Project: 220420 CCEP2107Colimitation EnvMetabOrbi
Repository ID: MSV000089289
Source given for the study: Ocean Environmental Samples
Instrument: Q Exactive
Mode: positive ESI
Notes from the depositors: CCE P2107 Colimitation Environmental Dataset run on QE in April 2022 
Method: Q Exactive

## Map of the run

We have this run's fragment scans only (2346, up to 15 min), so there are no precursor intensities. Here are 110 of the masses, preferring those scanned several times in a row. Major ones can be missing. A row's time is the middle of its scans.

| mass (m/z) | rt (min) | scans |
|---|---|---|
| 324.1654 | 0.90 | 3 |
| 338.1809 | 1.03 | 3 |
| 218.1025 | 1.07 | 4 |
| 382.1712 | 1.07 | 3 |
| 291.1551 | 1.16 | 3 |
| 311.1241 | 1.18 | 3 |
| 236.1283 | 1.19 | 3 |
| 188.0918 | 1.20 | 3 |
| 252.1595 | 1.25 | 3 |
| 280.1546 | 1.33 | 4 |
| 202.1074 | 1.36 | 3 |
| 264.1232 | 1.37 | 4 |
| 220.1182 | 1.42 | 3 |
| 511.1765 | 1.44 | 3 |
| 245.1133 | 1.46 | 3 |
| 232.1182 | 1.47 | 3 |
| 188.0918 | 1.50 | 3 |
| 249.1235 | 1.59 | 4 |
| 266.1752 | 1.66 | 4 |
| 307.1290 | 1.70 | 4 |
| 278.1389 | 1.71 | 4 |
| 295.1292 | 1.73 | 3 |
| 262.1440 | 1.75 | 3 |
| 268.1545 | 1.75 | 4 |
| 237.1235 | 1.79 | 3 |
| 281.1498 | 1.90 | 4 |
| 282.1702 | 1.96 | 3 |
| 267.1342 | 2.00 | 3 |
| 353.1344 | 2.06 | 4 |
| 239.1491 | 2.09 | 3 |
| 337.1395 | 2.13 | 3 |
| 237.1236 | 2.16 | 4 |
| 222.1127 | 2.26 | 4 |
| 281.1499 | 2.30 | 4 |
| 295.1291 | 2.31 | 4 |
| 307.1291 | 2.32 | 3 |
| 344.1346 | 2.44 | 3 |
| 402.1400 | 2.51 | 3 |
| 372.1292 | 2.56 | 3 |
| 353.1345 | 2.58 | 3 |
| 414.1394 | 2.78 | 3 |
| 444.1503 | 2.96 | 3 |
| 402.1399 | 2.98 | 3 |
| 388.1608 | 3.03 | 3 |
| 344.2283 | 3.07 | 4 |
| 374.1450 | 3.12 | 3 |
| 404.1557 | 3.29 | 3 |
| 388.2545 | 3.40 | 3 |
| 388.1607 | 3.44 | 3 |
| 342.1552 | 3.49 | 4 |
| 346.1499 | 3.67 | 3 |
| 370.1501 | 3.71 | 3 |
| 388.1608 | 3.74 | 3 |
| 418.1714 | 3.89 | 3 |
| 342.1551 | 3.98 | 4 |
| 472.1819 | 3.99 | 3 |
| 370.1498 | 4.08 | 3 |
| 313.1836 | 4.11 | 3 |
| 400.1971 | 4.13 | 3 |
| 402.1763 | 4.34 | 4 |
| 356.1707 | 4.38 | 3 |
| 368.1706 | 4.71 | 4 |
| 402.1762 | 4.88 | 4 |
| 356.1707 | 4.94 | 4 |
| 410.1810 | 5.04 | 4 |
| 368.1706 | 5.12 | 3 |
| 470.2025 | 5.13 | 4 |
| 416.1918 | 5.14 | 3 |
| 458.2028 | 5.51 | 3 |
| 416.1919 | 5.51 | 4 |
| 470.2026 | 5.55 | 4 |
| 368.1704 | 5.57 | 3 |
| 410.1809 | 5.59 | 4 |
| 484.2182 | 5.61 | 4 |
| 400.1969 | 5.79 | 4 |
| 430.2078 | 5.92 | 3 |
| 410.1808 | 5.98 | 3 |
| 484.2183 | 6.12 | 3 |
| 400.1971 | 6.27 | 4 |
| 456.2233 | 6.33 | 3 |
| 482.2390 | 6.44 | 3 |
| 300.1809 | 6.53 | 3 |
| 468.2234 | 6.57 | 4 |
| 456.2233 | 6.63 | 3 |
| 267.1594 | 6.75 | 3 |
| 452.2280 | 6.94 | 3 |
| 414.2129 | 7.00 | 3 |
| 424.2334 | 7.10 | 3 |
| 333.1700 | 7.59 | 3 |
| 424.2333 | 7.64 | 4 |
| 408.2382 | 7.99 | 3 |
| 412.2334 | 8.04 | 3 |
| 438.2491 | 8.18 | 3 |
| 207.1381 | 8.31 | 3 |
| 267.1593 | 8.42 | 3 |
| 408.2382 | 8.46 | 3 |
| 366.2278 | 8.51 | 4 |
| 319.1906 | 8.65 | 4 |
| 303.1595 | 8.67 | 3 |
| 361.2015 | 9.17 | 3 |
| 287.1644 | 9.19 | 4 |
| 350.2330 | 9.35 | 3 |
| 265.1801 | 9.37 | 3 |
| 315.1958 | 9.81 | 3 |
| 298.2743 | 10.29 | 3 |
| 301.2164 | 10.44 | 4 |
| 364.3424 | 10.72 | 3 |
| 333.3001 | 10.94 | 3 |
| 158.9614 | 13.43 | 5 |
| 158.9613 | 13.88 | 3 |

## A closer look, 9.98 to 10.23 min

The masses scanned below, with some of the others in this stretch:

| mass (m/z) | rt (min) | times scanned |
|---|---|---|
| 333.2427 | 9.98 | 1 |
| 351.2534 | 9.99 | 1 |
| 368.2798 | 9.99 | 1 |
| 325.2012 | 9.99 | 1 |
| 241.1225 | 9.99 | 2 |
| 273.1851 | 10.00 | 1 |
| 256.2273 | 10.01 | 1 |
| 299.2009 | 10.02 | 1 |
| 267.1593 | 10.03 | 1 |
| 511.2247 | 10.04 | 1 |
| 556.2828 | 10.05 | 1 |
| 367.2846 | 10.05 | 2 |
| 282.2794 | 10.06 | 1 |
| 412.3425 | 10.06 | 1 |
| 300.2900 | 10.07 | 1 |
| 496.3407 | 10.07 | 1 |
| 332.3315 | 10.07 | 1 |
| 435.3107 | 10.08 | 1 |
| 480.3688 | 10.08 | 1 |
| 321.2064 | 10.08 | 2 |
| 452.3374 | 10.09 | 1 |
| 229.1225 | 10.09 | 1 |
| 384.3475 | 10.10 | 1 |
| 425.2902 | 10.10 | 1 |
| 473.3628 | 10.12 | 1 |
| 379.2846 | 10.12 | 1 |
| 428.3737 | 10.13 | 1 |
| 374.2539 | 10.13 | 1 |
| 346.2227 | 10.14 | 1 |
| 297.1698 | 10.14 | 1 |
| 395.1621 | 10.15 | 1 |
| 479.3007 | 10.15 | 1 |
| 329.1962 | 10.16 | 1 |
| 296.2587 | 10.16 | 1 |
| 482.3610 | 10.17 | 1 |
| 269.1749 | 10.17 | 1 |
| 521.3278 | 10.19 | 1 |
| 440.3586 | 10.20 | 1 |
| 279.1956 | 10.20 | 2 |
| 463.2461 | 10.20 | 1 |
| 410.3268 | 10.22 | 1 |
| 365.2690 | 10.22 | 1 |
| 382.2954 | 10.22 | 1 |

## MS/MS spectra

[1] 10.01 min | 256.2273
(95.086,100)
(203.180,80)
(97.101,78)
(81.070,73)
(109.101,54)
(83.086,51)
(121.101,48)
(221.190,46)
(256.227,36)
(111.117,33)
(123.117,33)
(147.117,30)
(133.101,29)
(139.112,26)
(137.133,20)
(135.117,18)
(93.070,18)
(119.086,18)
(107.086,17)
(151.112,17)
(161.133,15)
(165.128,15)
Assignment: Composition C15H30NO2+; not identified further.
Peak formulas, by exact mass:
81.070: C6H9+
83.086: C6H11+
93.070: C7H9+
95.086: C7H11+
97.101: C7H13+
107.086: C8H11+
109.101: C8H13+
111.117: C8H15+
119.086: C9H11+
123.117: C9H15+
135.117: C10H15+
137.133: C10H17+
139.112: C9H15O+
161.133: C12H17+
203.180: C15H23+ (2 H2O + NH3 lost)
221.190: C15H25O+ (H2O + NH3 lost)
256.227: C15H30NO2+ (precursor)

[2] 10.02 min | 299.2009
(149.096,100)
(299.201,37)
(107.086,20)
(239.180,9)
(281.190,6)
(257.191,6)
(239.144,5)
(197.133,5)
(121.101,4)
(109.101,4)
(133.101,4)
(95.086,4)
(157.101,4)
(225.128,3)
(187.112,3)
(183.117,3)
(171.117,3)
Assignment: Composition C20H27O2+; not identified further.
Peak formulas, by exact mass:
107.086: C8H11+
109.101: C8H13+
149.096: C10H13O+
197.133: C15H17+
239.144: C17H19O+ (C3H8O lost)
239.180: C18H23+ (C2H4O2 lost)
257.191: C18H25O+ (C2H2O lost)
281.190: C20H25O+ (H2O lost)
299.201: C20H27O2+ (precursor)

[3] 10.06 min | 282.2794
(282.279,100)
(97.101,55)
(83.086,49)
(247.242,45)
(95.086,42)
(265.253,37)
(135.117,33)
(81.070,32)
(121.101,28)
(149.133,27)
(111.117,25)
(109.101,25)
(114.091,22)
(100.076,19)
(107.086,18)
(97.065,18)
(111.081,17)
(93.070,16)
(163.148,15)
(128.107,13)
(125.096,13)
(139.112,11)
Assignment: Composition C18H36NO+; not identified further.
Peak formulas, by exact mass:
81.070: C6H9+
83.086: C6H11+
93.070: C7H9+
95.086: C7H11+
97.065: C6H9O+
97.101: C7H13+
100.076: C5H10NO+
107.086: C8H11+
109.101: C8H13+
111.081: C7H11O+
111.117: C8H15+
114.091: C6H12NO+
125.096: C8H13O+
128.107: C7H14NO+
135.117: C10H15+
139.112: C9H15O+
149.133: C11H17+
247.242: C18H31+ (H2O + NH3 lost)
265.253: C18H33O+ (NH3 lost)
282.279: C18H36NO+ (precursor)

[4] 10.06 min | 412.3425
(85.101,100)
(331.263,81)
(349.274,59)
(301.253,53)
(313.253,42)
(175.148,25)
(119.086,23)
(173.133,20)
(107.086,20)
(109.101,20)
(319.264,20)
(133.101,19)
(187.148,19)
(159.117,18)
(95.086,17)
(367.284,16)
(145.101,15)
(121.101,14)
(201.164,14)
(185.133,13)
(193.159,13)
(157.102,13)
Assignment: Composition C24H46NO4+; not identified further.
Peak formulas, by exact mass:
85.101: C6H13+
95.086: C7H11+
107.086: C8H11+
109.101: C8H13+
119.086: C9H11+
157.102: C12H13+
159.117: C12H15+
173.133: C13H17+
175.148: C13H19+
185.133: C14H17+
187.148: C14H19+
193.159: C13H21O+
201.164: C15H21+
301.253: C21H33O+
313.253: C22H33O+
319.264: C21H35O2+
331.263: C22H35O2+
349.274: C22H37O3+
367.284: C22H39O4+ (C2H7N lost)

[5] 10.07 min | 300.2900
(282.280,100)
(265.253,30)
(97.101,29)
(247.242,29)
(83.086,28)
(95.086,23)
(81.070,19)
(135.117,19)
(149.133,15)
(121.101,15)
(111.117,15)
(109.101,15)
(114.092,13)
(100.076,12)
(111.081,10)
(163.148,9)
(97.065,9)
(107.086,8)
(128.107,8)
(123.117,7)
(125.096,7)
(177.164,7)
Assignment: Composition C18H38NO2+; not identified further.
Peak formulas, by exact mass:
81.070: C6H9+
83.086: C6H11+
95.086: C7H11+
97.065: C6H9O+
97.101: C7H13+
100.076: C5H10NO+
107.086: C8H11+
109.101: C8H13+
111.081: C7H11O+
111.117: C8H15+
114.092: C6H12NO+
123.117: C9H15+
125.096: C8H13O+
128.107: C7H14NO+
135.117: C10H15+
149.133: C11H17+
163.148: C12H19+
247.242: C18H31+ (2 H2O + NH3 lost)
265.253: C18H33O+ (H2O + NH3 lost)
282.280: C18H36NO+ (H2O lost)

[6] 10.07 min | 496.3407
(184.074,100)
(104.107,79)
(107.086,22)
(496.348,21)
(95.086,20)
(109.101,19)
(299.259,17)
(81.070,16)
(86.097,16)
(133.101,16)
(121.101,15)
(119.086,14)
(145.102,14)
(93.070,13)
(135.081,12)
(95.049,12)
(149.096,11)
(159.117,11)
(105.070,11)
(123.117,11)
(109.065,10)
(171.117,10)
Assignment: [M+H]+ of LPC 16:0, C24H50NO7P (rule-based lipid annotation).
Peak formulas, by exact mass:
81.070: C6H9+
86.097: C5H12N+
93.070: C7H9+
95.049: C6H7O+
95.086: C7H11+
104.107: C5H14NO+
105.070: C8H9+
107.086: C8H11+
109.065: C7H9O+
109.101: C8H13+
119.086: C9H11+
123.117: C9H15+
149.096: C10H13O+
159.117: C12H15+
171.117: C13H15+
184.074: C5H15NO4P+
299.259: C18H35O3+

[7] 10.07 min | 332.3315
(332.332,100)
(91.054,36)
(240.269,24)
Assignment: Composition C23H42N+; not identified further.
Peak formulas, by exact mass:
91.054: C7H7+
240.269: C16H34N+ (C7H8 lost)
332.332: C23H42N+ (precursor)

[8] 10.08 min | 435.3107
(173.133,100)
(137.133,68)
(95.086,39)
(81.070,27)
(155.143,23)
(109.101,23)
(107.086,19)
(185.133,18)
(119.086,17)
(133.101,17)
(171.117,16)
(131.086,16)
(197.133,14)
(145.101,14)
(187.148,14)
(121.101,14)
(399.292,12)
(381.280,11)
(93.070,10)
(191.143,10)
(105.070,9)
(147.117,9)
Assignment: Composition C26H43O5+; not identified further.
Peak formulas, by exact mass:
81.070: C6H9+
93.070: C7H9+
95.086: C7H11+
105.070: C8H9+
107.086: C8H11+
109.101: C8H13+
119.086: C9H11+
131.086: C10H11+
137.133: C10H17+
147.117: C11H15+
155.143: C10H19O+
171.117: C13H15+
173.133: C13H17+
185.133: C14H17+
187.148: C14H19+
191.143: C13H19O+
197.133: C15H17+
381.280: C26H37O2+ (3 H2O lost)

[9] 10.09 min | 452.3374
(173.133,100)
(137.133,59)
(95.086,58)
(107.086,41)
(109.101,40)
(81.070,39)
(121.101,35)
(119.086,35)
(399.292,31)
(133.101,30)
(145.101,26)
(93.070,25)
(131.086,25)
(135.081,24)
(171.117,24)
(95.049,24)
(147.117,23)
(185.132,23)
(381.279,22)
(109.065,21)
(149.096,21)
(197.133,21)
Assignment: Composition C26H46NO5+; not identified further.
Peak formulas, by exact mass:
81.070: C6H9+
93.070: C7H9+
95.049: C6H7O+
95.086: C7H11+
107.086: C8H11+
109.065: C7H9O+
109.101: C8H13+
119.086: C9H11+
131.086: C10H11+
137.133: C10H17+
147.117: C11H15+
149.096: C10H13O+
171.117: C13H15+
173.133: C13H17+
185.132: C14H17+
197.133: C15H17+
381.279: C26H37O2+

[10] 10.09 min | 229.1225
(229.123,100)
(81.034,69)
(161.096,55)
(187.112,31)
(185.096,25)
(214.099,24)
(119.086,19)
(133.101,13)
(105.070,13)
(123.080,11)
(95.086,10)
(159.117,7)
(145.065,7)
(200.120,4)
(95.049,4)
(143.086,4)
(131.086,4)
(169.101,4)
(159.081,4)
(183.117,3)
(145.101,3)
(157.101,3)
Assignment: Composition C15H17O2+; not identified further.
Peak formulas, by exact mass:
81.034: C5H5O+
95.049: C6H7O+
95.086: C7H11+
105.070: C8H9+
119.086: C9H11+
123.080: C8H11O+
131.086: C10H11+ (C5H6O2 lost)
143.086: C11H11+ (C4H6O2 lost)
145.065: C10H9O+ (C5H8O lost)
157.101: C12H13+ (C3H4O2 lost)
159.081: C11H11O+ (C4H6O lost)
159.117: C12H15+ (C3H2O2 lost)
161.096: C11H13O+ (C4H4O lost)
169.101: C13H13+ (C2H4O2 lost)
183.117: C14H15+ (CH2O2 lost)
185.096: C13H13O+ (C2H4O lost)
187.112: C13H15O+ (C2H2O lost)
214.099: C14H14O2+•
229.123: C15H17O2+ (precursor)

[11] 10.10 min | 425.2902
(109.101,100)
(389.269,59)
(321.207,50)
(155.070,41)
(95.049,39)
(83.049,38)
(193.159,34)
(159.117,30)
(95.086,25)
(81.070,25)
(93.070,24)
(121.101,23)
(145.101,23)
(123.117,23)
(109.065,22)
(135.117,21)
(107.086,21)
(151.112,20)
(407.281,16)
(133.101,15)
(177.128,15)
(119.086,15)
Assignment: Composition C24H41O6+; not identified further.
Peak formulas, by exact mass:
81.070: C6H9+
83.049: C5H7O+
93.070: C7H9+
95.049: C6H7O+
95.086: C7H11+
107.086: C8H11+
109.065: C7H9O+
109.101: C8H13+
119.086: C9H11+
123.117: C9H15+
135.117: C10H15+
151.112: C10H15O+
155.070: C8H11O3+
159.117: C12H15+
177.128: C12H17O+
193.159: C13H21O+
321.207: C19H29O4+
389.269: C24H37O4+ (2 H2O lost)
407.281: C24H39O5+ (H2O lost)

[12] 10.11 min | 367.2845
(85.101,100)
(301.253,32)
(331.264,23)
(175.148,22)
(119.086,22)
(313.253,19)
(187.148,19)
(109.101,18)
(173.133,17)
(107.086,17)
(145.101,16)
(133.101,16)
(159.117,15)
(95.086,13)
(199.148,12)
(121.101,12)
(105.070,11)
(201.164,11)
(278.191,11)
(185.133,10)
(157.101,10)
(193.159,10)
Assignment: Composition C22H39O4+; not identified further.
Peak formulas, by exact mass:
85.101: C6H13+
95.086: C7H11+
105.070: C8H9+
107.086: C8H11+
109.101: C8H13+
119.086: C9H11+
157.101: C12H13+
159.117: C12H15+
173.133: C13H17+
175.148: C13H19+
185.133: C14H17+
187.148: C14H19+
193.159: C13H21O+
199.148: C15H19+
201.164: C15H21+
301.253: C21H33O+
313.253: C22H33O+ (3 H2O lost)
331.264: C22H35O2+ (2 H2O lost)

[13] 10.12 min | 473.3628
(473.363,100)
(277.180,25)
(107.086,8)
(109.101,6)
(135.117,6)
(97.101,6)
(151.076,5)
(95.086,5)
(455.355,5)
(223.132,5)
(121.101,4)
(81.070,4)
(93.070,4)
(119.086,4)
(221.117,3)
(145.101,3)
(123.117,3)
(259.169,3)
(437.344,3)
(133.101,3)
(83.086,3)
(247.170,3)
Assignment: Composition C30H49O4+; not identified further.
Peak formulas, by exact mass:
81.070: C6H9+
83.086: C6H11+
93.070: C7H9+
95.086: C7H11+
97.101: C7H13+
107.086: C8H11+
109.101: C8H13+
119.086: C9H11+
123.117: C9H15+
135.117: C10H15+
151.076: C9H11O2+
221.117: C13H17O3+
247.170: C16H23O2+
259.169: C17H23O2+
277.180: C17H25O3+
473.363: C30H49O4+ (precursor)

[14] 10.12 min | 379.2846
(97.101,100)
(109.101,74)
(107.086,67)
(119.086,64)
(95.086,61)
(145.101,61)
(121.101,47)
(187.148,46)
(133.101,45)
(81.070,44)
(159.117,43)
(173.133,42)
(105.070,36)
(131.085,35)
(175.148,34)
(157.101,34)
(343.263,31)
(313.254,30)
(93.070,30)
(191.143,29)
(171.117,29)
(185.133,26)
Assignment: Likely formula C23H38O4 ([M+H]+, ion C23H39O4+).
Peak formulas, by exact mass:
81.070: C6H9+
93.070: C7H9+
95.086: C7H11+
97.101: C7H13+
105.070: C8H9+
107.086: C8H11+
109.101: C8H13+
119.086: C9H11+
131.085: C10H11+
157.101: C12H13+
159.117: C12H15+
171.117: C13H15+
173.133: C13H17+
175.148: C13H19+
185.133: C14H17+
187.148: C14H19+
191.143: C13H19O+
313.254: C22H33O+
343.263: C23H35O2+ (2 H2O lost)

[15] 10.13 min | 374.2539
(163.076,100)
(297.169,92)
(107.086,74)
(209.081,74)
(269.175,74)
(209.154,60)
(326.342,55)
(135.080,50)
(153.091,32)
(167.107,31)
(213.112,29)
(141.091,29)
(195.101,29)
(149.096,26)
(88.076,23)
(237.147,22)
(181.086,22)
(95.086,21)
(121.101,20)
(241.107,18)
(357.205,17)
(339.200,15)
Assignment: Composition C19H36NO6+; not identified further.
Peak formulas, by exact mass:
95.086: C7H11+
107.086: C8H11+
141.091: C8H13O2+
149.096: C10H13O+
153.091: C9H13O2+
163.076: C10H11O2+
167.107: C10H15O2+
181.086: C10H13O3+
195.101: C11H15O3+
209.154: C13H21O2+
213.112: C11H17O4+
269.175: C15H25O4+
297.169: C16H25O5+

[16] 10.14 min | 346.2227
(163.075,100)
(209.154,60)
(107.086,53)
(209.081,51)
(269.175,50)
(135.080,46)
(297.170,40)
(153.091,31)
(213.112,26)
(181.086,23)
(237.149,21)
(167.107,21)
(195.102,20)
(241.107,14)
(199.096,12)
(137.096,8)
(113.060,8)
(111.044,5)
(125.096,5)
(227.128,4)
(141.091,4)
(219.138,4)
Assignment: Likely formula C17H28O6 ([M+NH4]+, ion C17H32NO6+).
Peak formulas, by exact mass:
107.086: C8H11+
111.044: C6H7O2+
113.060: C6H9O2+
125.096: C8H13O+
137.096: C9H13O+
141.091: C8H13O2+
153.091: C9H13O2+
163.075: C10H11O2+
167.107: C10H15O2+
181.086: C10H13O3+
199.096: C10H15O4+
209.154: C13H21O2+
213.112: C11H17O4+
219.138: C14H19O2+
227.128: C12H19O4+
237.149: C14H21O3+
269.175: C15H25O4+ (C2H7NO2 lost)
297.170: C16H25O5+

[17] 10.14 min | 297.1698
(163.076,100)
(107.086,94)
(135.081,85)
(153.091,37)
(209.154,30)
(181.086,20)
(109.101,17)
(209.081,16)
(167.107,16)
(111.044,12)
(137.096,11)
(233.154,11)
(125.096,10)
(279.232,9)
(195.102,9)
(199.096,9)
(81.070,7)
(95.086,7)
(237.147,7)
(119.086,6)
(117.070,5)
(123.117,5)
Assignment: Composition C16H25O5+; not identified further.
Peak formulas, by exact mass:
81.070: C6H9+
95.086: C7H11+
107.086: C8H11+
109.101: C8H13+
111.044: C6H7O2+
117.070: C9H9+
119.086: C9H11+
123.117: C9H15+
125.096: C8H13O+
137.096: C9H13O+
153.091: C9H13O2+
163.076: C10H11O2+
167.107: C10H15O2+
181.086: C10H13O3+
195.102: C11H15O3+
199.096: C10H15O4+ (C6H10O lost)
209.081: C11H13O4+ (C5H12O lost)
209.154: C13H21O2+ (C3H4O3 lost)
233.154: C15H21O2+ (CH2O2 + H2O lost)

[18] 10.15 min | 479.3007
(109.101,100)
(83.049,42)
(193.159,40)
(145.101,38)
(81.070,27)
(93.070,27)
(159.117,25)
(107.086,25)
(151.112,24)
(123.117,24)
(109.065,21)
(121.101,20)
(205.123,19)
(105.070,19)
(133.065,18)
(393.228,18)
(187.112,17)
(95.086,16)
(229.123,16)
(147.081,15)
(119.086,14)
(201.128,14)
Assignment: Composition C27H43O7+; not identified further.
Peak formulas, by exact mass:
81.070: C6H9+
83.049: C5H7O+
93.070: C7H9+
95.086: C7H11+
105.070: C8H9+
107.086: C8H11+
109.065: C7H9O+
109.101: C8H13+
119.086: C9H11+
123.117: C9H15+
133.065: C9H9O+
147.081: C10H11O+
151.112: C10H15O+
159.117: C12H15+
187.112: C13H15O+
193.159: C13H21O+
201.128: C14H17O+
205.123: C13H17O2+
229.123: C15H17O2+
393.228: C22H33O6+ (C5H10O lost)

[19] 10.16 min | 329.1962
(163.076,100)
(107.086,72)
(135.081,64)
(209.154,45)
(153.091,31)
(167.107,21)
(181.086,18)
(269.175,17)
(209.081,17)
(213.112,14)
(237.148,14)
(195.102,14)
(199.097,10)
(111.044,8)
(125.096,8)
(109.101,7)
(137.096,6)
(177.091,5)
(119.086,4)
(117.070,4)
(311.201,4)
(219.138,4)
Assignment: Appears at about the same time as scan 16, and the two masses fit one molecule, C17H28O6, as [M+NH4]+ there and [M+H]+ here. That would make the ion C17H29O6+.
Peak formulas, by exact mass:
107.086: C8H11+
109.101: C8H13+
111.044: C6H7O2+
117.070: C9H9+
119.086: C9H11+
125.096: C8H13O+
137.096: C9H13O+
153.091: C9H13O2+
163.076: C10H11O2+
167.107: C10H15O2+
177.091: C11H13O2+
181.086: C10H13O3+
195.102: C11H15O3+
199.097: C10H15O4+
209.154: C13H21O2+
213.112: C11H17O4+
237.148: C14H21O3+ (C3H8O3 lost)
269.175: C15H25O4+ (C2H4O2 lost)

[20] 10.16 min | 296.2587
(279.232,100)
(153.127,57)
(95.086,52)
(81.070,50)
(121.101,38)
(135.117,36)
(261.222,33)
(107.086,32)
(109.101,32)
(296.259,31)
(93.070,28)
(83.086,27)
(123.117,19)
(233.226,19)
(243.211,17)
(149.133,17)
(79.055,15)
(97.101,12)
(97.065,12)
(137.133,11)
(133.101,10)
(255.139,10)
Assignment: Composition C18H34NO2+; not identified further.
Peak formulas, by exact mass:
79.055: C6H7+
81.070: C6H9+
83.086: C6H11+
93.070: C7H9+
95.086: C7H11+
97.065: C6H9O+
97.101: C7H13+
107.086: C8H11+
109.101: C8H13+
123.117: C9H15+
135.117: C10H15+
137.133: C10H17+
149.133: C11H17+
153.127: C10H17O+
233.226: C17H29+ (CH5NO2 lost)
243.211: C18H27+ (2 H2O + NH3 lost)
261.222: C18H29O+ (H2O + NH3 lost)
279.232: C18H31O2+ (NH3 lost)
296.259: C18H34NO2+ (precursor)

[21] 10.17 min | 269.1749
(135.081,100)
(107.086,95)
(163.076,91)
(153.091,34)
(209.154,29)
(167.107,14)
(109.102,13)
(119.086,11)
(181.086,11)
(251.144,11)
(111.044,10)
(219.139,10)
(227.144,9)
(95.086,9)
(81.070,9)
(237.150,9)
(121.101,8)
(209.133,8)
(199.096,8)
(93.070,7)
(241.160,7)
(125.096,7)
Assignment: Composition C15H25O4+; not identified further.
Peak formulas, by exact mass:
81.070: C6H9+
93.070: C7H9+
95.086: C7H11+
107.086: C8H11+
109.102: C8H13+
111.044: C6H7O2+
119.086: C9H11+
125.096: C8H13O+
153.091: C9H13O2+
167.107: C10H15O2+
181.086: C10H13O3+ (C5H12O lost)
199.096: C10H15O4+ (C5H10 lost)
209.154: C13H21O2+ (C2H4O2 lost)
219.139: C14H19O2+
237.150: C14H21O3+ (CH4O lost)

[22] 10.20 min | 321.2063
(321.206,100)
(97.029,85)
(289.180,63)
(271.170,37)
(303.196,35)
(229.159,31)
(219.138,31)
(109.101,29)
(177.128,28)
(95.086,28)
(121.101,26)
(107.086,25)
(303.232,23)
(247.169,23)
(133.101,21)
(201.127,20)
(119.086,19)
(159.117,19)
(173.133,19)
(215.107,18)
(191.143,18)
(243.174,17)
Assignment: Composition C19H29O4+; not identified further.
Peak formulas, by exact mass:
95.086: C7H11+
97.029: C5H5O2+
107.086: C8H11+
109.101: C8H13+
119.086: C9H11+
159.117: C12H15+
173.133: C13H17+
177.128: C12H17O+
191.143: C13H19O+
201.127: C14H17O+
219.138: C14H19O2+
229.159: C16H21O+ (C3H8O3 lost)
243.174: C17H23O+ (C2H6O3 lost)
247.169: C16H23O2+ (C3H6O2 lost)
271.170: C18H23O2+
289.180: C18H25O3+ (CH4O lost)
303.196: C19H27O3+ (H2O lost)
321.206: C19H29O4+ (precursor)

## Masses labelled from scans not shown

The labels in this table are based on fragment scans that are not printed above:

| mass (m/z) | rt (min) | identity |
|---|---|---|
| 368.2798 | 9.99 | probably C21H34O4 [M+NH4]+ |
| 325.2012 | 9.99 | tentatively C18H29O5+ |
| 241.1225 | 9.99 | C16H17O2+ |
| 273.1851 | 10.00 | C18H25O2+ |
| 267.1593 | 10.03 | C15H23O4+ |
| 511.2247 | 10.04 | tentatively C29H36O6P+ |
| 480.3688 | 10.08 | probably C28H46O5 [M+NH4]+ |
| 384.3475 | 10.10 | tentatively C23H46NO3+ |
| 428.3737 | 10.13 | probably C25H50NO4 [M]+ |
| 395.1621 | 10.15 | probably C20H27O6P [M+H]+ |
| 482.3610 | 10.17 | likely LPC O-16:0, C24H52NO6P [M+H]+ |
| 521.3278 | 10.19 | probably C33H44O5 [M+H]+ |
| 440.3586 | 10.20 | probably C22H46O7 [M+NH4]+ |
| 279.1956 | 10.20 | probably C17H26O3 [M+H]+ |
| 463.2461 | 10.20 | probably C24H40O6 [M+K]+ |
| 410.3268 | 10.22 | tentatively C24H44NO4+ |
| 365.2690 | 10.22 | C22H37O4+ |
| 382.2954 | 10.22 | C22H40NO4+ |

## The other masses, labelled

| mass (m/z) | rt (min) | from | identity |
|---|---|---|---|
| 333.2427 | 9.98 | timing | probably [M+H-H2O]+ of the molecule that gives 368.2798 (C21H34O4) |
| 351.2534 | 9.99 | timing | probably [M+H]+ of the molecule that gives 368.2798 (C21H34O4) |
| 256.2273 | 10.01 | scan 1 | C15H30NO2+ |
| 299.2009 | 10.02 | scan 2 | C20H27O2+ |
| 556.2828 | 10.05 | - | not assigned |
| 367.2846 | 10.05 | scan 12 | C22H39O4+ |
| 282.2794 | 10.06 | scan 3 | C18H36NO+ |
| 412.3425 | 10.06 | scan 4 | C24H46NO4+ |
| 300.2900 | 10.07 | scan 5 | C18H38NO2+ |
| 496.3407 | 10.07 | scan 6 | LPC 16:0, C24H50NO7P [M+H]+ |
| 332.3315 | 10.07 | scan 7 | C23H42N+ |
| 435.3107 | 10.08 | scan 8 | C26H43O5+ |
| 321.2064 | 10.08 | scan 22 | C19H29O4+ |
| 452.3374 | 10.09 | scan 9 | C26H46NO5+ |
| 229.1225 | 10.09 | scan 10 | C15H17O2+ |
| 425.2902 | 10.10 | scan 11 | C24H41O6+ |
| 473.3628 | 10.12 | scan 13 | C30H49O4+ |
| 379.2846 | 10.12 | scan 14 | probably C23H38O4 [M+H]+ |
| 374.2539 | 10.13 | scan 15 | C19H36NO6+ |
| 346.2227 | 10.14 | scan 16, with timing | probably [M+NH4]+ of the molecule that gives 329.1962 (C17H28O6) |
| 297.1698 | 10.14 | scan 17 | C16H25O5+ |
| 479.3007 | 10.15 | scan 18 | C27H43O7+ |
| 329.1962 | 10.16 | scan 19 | probably C17H28O6 [M+H]+ |
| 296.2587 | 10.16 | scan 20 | C18H34NO2+ |
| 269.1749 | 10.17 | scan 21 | C15H25O4+ |

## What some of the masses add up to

- At 9.99 min, 3 masses probably come from one molecule, C21H34O4: 368.2798 [M+NH4]+, 351.2534 [M+H]+ and 333.2427 [M+H-H2O]+.
- At 10.16 min, 2 masses probably come from one molecule, C17H28O6: 329.1962 [M+H]+ and 346.2227 [M+NH4]+.